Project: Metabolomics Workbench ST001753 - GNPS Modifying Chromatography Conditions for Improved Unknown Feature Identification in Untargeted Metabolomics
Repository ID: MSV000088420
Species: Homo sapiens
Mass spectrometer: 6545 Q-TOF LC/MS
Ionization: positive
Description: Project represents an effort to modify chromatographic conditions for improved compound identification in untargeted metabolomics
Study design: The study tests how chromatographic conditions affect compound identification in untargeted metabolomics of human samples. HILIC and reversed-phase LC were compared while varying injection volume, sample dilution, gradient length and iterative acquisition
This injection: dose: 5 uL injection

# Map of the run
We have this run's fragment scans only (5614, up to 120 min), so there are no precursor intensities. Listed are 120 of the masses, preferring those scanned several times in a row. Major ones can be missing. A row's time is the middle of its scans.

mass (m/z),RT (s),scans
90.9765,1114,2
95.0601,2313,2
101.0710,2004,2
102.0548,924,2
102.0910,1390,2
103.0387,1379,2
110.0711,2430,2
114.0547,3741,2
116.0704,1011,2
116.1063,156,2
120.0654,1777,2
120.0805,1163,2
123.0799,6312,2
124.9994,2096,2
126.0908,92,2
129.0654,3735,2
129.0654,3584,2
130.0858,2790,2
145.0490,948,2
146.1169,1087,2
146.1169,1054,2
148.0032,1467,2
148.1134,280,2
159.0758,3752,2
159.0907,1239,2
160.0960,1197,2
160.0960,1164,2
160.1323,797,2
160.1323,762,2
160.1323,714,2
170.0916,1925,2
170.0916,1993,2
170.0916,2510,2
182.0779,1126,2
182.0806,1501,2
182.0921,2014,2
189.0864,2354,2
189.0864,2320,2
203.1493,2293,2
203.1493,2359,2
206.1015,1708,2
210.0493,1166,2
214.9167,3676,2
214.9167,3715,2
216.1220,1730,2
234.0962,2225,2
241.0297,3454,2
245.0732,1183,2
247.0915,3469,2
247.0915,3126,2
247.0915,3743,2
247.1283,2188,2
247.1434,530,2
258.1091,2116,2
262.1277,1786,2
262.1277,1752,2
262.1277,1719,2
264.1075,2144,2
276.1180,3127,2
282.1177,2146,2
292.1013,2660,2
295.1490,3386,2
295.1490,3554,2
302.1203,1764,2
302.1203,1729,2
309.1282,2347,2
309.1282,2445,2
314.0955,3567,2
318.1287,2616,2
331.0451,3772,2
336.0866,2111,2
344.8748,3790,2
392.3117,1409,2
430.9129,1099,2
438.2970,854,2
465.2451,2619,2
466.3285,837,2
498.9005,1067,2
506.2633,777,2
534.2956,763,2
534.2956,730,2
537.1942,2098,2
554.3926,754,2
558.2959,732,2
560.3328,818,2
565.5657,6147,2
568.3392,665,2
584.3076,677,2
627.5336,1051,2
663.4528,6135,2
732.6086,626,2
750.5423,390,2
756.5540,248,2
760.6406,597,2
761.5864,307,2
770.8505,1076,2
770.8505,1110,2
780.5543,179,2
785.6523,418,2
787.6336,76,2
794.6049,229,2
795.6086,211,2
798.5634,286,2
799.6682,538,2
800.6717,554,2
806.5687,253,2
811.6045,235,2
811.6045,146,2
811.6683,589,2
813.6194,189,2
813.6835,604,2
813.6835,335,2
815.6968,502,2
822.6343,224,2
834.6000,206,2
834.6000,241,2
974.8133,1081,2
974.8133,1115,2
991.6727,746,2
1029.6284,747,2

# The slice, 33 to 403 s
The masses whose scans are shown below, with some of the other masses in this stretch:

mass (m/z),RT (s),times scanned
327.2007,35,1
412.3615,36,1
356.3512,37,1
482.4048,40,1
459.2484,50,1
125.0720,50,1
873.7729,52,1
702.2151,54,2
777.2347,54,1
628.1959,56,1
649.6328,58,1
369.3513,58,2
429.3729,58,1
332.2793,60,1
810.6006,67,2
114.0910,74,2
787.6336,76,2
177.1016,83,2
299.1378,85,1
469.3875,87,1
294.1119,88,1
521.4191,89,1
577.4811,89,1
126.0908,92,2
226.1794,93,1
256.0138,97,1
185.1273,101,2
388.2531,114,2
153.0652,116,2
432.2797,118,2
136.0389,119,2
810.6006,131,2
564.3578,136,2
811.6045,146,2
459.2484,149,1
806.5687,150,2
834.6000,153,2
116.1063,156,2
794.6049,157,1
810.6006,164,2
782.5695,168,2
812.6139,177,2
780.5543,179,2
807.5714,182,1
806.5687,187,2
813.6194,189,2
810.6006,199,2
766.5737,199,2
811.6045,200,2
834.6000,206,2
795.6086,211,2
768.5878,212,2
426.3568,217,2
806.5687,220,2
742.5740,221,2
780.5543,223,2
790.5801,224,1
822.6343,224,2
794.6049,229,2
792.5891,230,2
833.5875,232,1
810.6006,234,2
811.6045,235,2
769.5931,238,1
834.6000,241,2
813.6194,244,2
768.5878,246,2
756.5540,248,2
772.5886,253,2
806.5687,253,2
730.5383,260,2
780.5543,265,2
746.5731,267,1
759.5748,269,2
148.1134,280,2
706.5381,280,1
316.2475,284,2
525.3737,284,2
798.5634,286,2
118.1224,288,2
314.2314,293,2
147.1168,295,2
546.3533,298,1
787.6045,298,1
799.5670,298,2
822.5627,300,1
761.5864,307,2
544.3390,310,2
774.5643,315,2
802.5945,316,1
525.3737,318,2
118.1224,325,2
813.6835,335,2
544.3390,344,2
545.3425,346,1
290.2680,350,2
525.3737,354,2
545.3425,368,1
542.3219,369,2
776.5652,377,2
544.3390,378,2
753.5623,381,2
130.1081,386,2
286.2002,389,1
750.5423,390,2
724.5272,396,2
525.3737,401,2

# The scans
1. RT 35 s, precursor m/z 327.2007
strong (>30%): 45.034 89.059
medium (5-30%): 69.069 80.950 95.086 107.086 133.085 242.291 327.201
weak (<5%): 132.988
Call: Likely heptaethylene glycol, OCCOCCOCCOCCOCCOCCOCCO or a close isomer (C14H30O8, [M+H]+). Class: Organooxygen compounds.
Chance of each structure for C14H30O8 [M+H]+:
- heptaethylene glycol, OCCOCCOCCOCCOCCOCCOCCO: 44%
- something else: 56%
Peak formulas, by exact mass:
- 45.034 C2H5O+
- 69.069 C5H9+
- 89.059 C4H9O2+
- 95.086 C7H11+
- 107.086 C8H11+
- 133.085 C6H13O3+
- 327.201 precursor

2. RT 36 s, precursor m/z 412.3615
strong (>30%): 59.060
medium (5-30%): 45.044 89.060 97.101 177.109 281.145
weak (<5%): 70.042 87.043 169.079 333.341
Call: Small ions: 97.101 C7H13+, 89.060 C4H9O2+, 59.060 C2H7N2+. No confident formula. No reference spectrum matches.

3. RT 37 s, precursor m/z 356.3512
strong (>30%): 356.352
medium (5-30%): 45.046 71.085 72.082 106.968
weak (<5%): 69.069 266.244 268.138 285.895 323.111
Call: Ion formula probably C22H46NO2+.

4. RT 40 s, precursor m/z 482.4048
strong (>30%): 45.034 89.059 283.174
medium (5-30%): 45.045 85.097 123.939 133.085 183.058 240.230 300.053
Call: C25H56NO7+; most likely C25H52O7 as [M+NH4]+. No structure assigned. A better scan would help confirm this.
Chance of each structure for C25H52O7 [M+NH4]+:
- CCCCCCCCCCCCCOCCOCCOCCOCCOCCOCCO: 9%
- CCCCCCCCCCCC(C)OCCOCCOCCOCCOCCOCCO (in silico): 5%
- something else: 86%
Peak formulas, by exact mass:
- 45.034 C2H5O+
- 240.230 C15H30NO+
- 283.174 C12H27O7+

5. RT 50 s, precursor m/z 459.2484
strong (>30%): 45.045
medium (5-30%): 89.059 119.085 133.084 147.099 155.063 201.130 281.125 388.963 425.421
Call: Small ions: 119.085 C9H11+, 89.059 C4H9O2+. No confident formula. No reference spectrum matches.

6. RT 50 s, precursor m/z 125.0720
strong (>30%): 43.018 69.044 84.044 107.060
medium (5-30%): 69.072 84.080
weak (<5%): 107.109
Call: Small ions: 107.060 C6H7N2+, 84.044 C4H6NO+, 69.044 C3H5N2+, 43.018 C2H3O+. No confident formula. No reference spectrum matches.

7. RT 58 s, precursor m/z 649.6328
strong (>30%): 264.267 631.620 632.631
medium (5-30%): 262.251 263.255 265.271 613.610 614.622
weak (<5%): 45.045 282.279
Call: A weak lead: Cer 42:2;O2, C42H81NO3, [M+H]+. The selected precursor is its M+1 isotope peak.

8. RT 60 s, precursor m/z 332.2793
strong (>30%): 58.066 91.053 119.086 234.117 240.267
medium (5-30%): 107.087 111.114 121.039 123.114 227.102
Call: Ranked ion formulas (unconfirmed): C18H38NO4+, score 0.62. If C18H38NO4+: fragment formulas: 240.267 C16H34N+, 119.086 C9H11+, 91.053 C7H7+. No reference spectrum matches.

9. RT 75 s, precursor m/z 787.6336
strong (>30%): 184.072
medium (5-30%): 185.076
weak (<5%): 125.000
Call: Ion formula probably C44H88N2O7P+.
Peak formulas, by exact mass:
- 184.072 C5H15NO4P+

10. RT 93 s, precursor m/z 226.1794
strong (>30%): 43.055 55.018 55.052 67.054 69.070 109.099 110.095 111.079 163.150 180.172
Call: C13H24NO2+; most likely C13H23NO2 as [M+H]+. No structure assigned.
Peak formulas, by exact mass:
- 43.055 C3H7+
- 55.018 C3H3O+
- 67.054 C5H7+
- 69.070 C5H9+
- 110.095 C7H12N+

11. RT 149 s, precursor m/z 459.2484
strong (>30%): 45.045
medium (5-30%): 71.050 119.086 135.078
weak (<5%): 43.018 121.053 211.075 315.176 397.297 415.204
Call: Small ions: 119.086 C9H11+, 71.050 C4H7O+. No confident formula. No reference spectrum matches.

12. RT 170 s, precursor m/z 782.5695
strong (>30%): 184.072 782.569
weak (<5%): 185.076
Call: C44H81NO8P+; most likely C44H80NO8P as [M+H]+. No structure assigned. Class: Glycerophospholipids.
Peak formulas, by exact mass:
- 184.072 C5H15NO4P+
- 782.569 precursor

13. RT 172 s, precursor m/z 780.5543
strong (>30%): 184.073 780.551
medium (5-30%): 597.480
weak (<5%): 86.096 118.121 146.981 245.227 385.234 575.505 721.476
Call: Ion formula probably C42H80NNaO8P+.
Peak formulas, by exact mass:
- 86.096 C5H12N+
- 146.981 C2H5NaO4P+
- 721.476 C39H71NaO8P+ loss of C3H9N
- 780.551 precursor

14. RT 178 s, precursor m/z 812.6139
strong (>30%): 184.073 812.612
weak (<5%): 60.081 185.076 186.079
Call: Ion formula probably C46H87NO8P+. Class: Glycerophospholipids.
Peak formulas, by exact mass:
- 184.073 C5H15NO4P+
- 812.612 precursor

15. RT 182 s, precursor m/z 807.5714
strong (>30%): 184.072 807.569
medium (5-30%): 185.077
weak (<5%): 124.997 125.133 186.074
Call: Probably PC 38:6, C46H80NO8P, as [M+H]+. The selected precursor is its M+1 isotope peak.

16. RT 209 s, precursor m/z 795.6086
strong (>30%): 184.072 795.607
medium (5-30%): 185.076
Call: Probably PC O-38:5, C46H84NO7P, as [M+H]+. The selected precursor is its M+1 isotope peak.

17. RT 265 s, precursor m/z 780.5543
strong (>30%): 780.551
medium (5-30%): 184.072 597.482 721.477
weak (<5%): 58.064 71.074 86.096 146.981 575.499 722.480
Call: Ion formula probably C42H80NNaO8P+. Class: Glycerophospholipids.
Peak formulas, by exact mass:
- 86.096 C5H12N+
- 146.981 C2H5NaO4P+
- 721.477 C39H71NaO8P+ loss of C3H9N
- 780.551 precursor

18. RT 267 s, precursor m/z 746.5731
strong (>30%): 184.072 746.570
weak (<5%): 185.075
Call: Ion formula probably C41H81NO8P+. Class: Glycerophospholipids.
Peak formulas, by exact mass:
- 184.072 C5H15NO4P+
- 746.570 precursor

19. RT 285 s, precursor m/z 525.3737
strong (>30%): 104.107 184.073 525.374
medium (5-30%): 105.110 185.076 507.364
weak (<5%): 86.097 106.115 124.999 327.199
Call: Ion formula C26H55NO7P+; adduct and structure open. Class: Glycerophospholipids. The selected precursor is its M+1 isotope peak.

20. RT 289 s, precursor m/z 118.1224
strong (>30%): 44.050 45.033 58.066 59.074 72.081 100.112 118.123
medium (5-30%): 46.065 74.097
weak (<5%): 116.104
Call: Likely N,N-Diethylethanolamine, CCN(CC)CCO (C6H15NO, [M+H]+). Class: Organonitrogen compounds.
Chance of each structure for C6H15NO [M+H]+:
- N,N-Diethylethanolamine, CCN(CC)CCO: 80%
- something else: 20%
Peak formulas, by exact mass:
- 44.050 C2H6N+ loss of C4H10O
- 45.033 C2H5O+ loss of C4H11N
- 46.065 C2H8N+ loss of C4H8O
- 58.066 C3H8N+ loss of C3H8O
- 72.081 C4H10N+ loss of C2H6O
- 74.097 C4H12N+ loss of C2H4O
- 100.112 C6H14N+ loss of H2O
- 118.123 precursor

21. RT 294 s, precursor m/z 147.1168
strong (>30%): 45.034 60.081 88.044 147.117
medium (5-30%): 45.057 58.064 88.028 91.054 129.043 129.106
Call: Neutral losses: C3H9N to 88.044. Small ions: 91.054 C7H7+. No confident formula. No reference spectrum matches.

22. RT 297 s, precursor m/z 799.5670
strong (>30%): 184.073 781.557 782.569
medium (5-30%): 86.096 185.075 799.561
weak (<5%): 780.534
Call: A weak lead: PC 36:4;O, C44H80NO9P, [M+H]+. The selected precursor is its M+1 isotope peak.

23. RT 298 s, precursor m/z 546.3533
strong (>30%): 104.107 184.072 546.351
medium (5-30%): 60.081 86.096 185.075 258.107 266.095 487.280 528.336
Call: Ion formula probably C26H54NNaO7P+. Class: Glycerophospholipids.
Peak formulas, by exact mass:
- 60.081 C3H10N+
- 86.096 C5H12N+
- 104.107 C5H14NO+
- 487.280 C23H45NaO7P+ loss of C3H9N
- 546.351 precursor

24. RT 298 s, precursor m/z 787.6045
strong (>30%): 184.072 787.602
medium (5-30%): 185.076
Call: Ion formula C44H85NO8P+; adduct and structure open. Class: Glycerophospholipids. The selected precursor is its M+1 isotope peak.

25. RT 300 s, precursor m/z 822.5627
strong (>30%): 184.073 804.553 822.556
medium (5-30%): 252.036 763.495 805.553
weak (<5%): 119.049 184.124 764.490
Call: Probably PC 38:6;O, C46H80NO9P, as [M+H]+.
Peak formulas, by exact mass:
- 184.073 C5H15NO4P+
- 763.495 C43H72O9P+ loss of C3H9N
- 804.553 C46H79NO8P+ loss of H2O
- 822.556 precursor

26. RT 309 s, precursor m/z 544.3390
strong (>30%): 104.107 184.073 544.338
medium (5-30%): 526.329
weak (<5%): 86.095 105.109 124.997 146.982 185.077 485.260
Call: Probably LPC 20:4, C28H50NO7P, as [M+H]+.
Peak formulas, by exact mass:
- 104.107 C5H14NO+
- 184.073 C5H15NO4P+
- 526.329 C28H49NO6P+ loss of H2O
- 544.338 precursor

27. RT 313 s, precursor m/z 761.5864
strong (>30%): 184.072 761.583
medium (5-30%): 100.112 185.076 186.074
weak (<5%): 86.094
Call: Probably PC 34:1, C42H82NO8P, as [M+H]+. The selected precursor is its M+1 isotope peak.

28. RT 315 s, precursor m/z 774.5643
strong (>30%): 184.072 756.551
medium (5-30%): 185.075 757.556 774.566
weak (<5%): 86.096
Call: C42H81NO9P+; most likely C42H80NO9P as [M+H]+. No structure assigned. Class: Glycerophospholipids.
Peak formulas, by exact mass:
- 184.072 C5H15NO4P+
- 756.551 C42H79NO8P+ loss of H2O
- 774.566 precursor

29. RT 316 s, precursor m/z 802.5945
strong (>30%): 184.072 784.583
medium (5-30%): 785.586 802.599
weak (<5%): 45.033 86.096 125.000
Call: C44H85NO9P+; most likely C44H84NO9P as [M+H]+. No structure assigned.
Peak formulas, by exact mass:
- 184.072 C5H15NO4P+
- 784.583 C44H83NO8P+ loss of H2O
- 802.599 precursor

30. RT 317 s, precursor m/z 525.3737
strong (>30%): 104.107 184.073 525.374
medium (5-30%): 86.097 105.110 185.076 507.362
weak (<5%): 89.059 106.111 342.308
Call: Ion formula C26H55NO7P+; adduct and structure open. Class: Glycerophospholipids. The selected precursor is its M+1 isotope peak.

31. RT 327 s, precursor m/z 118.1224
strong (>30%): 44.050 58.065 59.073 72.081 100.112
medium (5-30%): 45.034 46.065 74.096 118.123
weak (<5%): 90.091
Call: Likely N,N-Diethylethanolamine, CCN(CC)CCO (C6H15NO, [M+H]+). Class: Organonitrogen compounds.
Chance of each structure for C6H15NO [M+H]+:
- N,N-Diethylethanolamine, CCN(CC)CCO: 80%
- something else: 20%
Peak formulas, by exact mass:
- 44.050 C2H6N+ loss of C4H10O
- 45.034 C2H5O+ loss of C4H11N
- 46.065 C2H8N+ loss of C4H8O
- 58.065 C3H8N+ loss of C3H8O
- 72.081 C4H10N+ loss of C2H6O
- 74.096 C4H12N+ loss of C2H4O
- 90.091 C4H12NO+ loss of C2H4
- 100.112 C6H14N+ loss of H2O
- 118.123 precursor

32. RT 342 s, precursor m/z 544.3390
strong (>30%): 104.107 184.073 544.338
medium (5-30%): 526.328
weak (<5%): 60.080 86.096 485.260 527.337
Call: Probably LPC 20:4, C28H50NO7P, as [M+H]+.
Peak formulas, by exact mass:
- 104.107 C5H14NO+
- 184.073 C5H15NO4P+
- 526.328 C28H49NO6P+ loss of H2O
- 544.338 precursor

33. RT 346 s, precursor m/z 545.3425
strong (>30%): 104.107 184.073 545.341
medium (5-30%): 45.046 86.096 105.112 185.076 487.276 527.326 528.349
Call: Small ions: 104.107 C5H14NO+, 86.096 C5H12N+. No confident formula. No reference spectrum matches.

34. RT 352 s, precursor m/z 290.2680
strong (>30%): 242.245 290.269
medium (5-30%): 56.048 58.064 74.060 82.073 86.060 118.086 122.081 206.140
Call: Ion formula C16H36NO3+; adduct and structure open.

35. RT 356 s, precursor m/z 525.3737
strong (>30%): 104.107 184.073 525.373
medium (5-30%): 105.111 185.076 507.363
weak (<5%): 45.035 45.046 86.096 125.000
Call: Ion formula C26H55NO7P+; adduct and structure open. Class: Glycerophospholipids. The selected precursor is its M+1 isotope peak.

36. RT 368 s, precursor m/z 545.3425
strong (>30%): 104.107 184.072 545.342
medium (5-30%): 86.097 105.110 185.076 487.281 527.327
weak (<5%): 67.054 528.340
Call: Small ions: 104.107 C5H14NO+, 86.097 C5H12N+. No confident formula. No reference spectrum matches.

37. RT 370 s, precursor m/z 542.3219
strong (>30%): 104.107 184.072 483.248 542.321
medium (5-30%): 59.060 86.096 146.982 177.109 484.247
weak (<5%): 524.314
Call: Probably LPC 20:5, C28H48NO7P, as [M+H]+.
Peak formulas, by exact mass:
- 86.096 C5H12N+
- 104.107 C5H14NO+
- 184.072 C5H15NO4P+
- 483.248 C25H40O7P+ loss of C3H9N
- 484.247 C24H39NO7P+ loss of C4H10
- 542.321 precursor

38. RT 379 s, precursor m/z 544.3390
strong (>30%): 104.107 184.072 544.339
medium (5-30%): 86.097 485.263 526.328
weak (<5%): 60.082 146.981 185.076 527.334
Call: A weak lead: LPC 20:4, C28H50NO7P, [M+H]+.
Peak formulas, by exact mass:
- 86.097 C5H12N+
- 104.107 C5H14NO+
- 184.072 C5H15NO4P+
- 485.263 C25H42O7P+ loss of C3H9N
- 526.328 C28H49NO6P+ loss of H2O
- 544.339 precursor

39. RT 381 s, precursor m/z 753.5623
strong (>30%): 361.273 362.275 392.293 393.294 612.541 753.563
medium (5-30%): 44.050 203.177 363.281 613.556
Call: Probably PE O-38:5, C43H78NO7P, as [M+H]+. The selected precursor is its M+1 isotope peak.

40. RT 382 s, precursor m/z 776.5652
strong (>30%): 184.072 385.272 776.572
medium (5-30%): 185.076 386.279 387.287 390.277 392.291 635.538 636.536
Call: No confident formula. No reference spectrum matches.

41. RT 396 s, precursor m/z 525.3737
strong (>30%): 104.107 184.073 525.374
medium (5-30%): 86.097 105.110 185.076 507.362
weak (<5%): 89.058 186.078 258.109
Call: Ion formula C26H55NO7P+; adduct and structure open. Class: Glycerophospholipids. The selected precursor is its M+1 isotope peak.

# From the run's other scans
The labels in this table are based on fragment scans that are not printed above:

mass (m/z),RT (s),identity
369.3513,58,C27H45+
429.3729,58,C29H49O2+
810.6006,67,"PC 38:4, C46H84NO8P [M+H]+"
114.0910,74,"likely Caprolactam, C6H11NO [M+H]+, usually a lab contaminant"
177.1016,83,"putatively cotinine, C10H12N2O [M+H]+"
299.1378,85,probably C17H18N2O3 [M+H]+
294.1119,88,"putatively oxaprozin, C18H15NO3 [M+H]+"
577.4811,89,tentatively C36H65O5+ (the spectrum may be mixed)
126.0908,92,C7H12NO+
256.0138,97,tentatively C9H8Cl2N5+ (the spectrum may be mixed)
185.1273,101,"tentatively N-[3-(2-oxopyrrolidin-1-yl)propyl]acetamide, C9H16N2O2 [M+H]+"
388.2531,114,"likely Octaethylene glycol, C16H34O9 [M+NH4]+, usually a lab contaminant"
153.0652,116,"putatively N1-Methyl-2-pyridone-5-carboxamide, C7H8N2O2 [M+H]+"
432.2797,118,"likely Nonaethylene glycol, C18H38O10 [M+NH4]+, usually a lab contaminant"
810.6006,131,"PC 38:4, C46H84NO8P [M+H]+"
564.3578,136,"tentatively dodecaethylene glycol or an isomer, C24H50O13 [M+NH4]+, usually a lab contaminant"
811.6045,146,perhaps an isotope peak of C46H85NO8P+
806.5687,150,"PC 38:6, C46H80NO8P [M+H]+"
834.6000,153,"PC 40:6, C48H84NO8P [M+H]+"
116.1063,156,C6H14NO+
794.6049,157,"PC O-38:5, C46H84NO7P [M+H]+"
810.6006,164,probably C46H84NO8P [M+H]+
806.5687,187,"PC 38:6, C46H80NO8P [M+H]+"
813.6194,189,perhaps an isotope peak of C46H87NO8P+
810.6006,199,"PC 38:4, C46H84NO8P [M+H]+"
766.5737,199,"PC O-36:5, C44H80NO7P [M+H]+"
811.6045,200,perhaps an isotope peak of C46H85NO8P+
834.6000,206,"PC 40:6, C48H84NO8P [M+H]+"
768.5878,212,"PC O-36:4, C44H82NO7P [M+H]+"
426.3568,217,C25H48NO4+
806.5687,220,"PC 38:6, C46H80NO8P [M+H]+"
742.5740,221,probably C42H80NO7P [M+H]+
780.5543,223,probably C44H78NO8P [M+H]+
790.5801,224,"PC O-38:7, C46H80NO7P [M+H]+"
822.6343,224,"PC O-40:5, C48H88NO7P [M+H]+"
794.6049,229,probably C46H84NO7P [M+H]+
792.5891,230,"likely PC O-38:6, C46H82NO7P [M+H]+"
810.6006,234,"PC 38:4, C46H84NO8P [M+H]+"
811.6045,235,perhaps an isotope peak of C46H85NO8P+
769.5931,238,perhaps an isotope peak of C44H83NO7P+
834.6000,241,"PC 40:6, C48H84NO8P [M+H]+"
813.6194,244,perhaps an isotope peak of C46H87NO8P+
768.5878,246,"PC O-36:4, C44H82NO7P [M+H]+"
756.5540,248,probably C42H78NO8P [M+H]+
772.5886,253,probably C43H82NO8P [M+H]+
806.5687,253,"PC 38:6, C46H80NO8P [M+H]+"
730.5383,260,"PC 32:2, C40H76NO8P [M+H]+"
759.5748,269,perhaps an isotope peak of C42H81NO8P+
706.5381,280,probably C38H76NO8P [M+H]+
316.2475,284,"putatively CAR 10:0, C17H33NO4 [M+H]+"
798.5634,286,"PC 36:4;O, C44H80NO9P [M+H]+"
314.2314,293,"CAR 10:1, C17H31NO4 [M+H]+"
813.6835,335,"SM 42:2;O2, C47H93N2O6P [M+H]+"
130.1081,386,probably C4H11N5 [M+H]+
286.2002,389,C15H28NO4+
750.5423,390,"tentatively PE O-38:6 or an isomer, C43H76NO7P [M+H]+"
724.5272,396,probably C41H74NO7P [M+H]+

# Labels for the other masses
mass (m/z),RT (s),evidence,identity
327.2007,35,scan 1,"likely heptaethylene glycol or an isomer, C14H30O8 [M+H]+, usually a lab contaminant"
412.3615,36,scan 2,unknown
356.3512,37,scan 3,tentatively C22H46NO2+
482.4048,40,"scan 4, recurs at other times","probably C25H52O7 [M+NH4]+ (perhaps background, or a peak's tail)"
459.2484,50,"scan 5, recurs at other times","unknown (perhaps background, or a peak's tail)"
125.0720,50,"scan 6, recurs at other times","unknown (perhaps background, or a peak's tail)"
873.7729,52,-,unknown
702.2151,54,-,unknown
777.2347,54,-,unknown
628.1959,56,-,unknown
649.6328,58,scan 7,perhaps an isotope peak of C42H82NO3+
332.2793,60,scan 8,unknown
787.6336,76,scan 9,tentatively C44H88N2O7P+
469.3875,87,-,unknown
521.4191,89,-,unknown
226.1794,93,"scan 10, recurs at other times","probably C13H23NO2 [M+H]+ (perhaps background, or a peak's tail)"
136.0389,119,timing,probably [M+H-NH3]+ of the molecule that gives 153.0652 (putatively N1-Methyl-2-pyridone-5-carboxamide)
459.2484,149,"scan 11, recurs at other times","unknown (perhaps background, or a peak's tail)"
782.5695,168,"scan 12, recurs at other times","probably C44H80NO8P [M+H]+ (perhaps background, or a peak's tail)"
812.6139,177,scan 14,tentatively C46H87NO8P+
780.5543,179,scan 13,tentatively C42H80NNaO8P+
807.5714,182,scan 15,perhaps an isotope peak of C46H81NO8P+
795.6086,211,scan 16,perhaps an isotope peak of C46H85NO7P+
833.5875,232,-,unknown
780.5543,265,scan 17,tentatively C42H80NNaO8P+
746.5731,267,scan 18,tentatively C41H81NO8P+
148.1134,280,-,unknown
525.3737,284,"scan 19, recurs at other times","perhaps an isotope peak of C26H55NO7P+ (perhaps background, or a peak's tail)"
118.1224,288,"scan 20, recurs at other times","likely N,N-Diethylethanolamine, C6H15NO [M+H]+, usually a lab contaminant (perhaps background, or a peak's tail)"
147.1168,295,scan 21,unknown
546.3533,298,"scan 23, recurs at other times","tentatively C26H54NNaO7P+ (perhaps background, or a peak's tail)"
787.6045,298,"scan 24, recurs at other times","perhaps an isotope peak of C44H85NO8P+ (perhaps background, or a peak's tail)"
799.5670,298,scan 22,perhaps an isotope peak of C44H81NO9P+
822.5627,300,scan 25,"likely PC 38:6;O, C46H80NO9P [M+H]+"
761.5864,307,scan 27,perhaps an isotope peak of C42H83NO8P+
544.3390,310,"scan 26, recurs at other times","likely LPC 20:4, C28H50NO7P [M+H]+ (perhaps background, or a peak's tail)"
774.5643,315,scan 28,probably C42H80NO9P [M+H]+
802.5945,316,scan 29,probably C44H84NO9P [M+H]+
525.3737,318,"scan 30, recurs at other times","perhaps an isotope peak of C26H55NO7P+ (perhaps background, or a peak's tail)"
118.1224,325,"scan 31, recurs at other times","likely N,N-Diethylethanolamine, C6H15NO [M+H]+, usually a lab contaminant (perhaps background, or a peak's tail)"
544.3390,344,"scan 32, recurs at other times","likely LPC 20:4, C28H50NO7P [M+H]+ (perhaps background, or a peak's tail)"
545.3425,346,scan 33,unknown
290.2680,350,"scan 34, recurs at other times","probably C16H36NO3+ (perhaps background, or a peak's tail)"
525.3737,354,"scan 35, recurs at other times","perhaps an isotope peak of C26H55NO7P+ (perhaps background, or a peak's tail)"
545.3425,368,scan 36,unknown
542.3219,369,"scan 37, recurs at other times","likely LPC 20:5, C28H48NO7P [M+H]+ (perhaps background, or a peak's tail)"
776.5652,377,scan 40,unknown
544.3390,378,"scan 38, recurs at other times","tentatively LPC 20:4, C28H50NO7P [M+H]+ (perhaps background, or a peak's tail)"
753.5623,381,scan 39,perhaps an isotope peak of C43H79NO7P+
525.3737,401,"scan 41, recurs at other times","perhaps an isotope peak of C26H55NO7P+ (perhaps background, or a peak's tail)"

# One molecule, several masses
- At 116 s, 2 masses probably come from one molecule, putatively N1-Methyl-2-pyridone-5-carboxamide (C7H8N2O2): 153.0652 [M+H]+ and 136.0389 [M+H-NH3]+.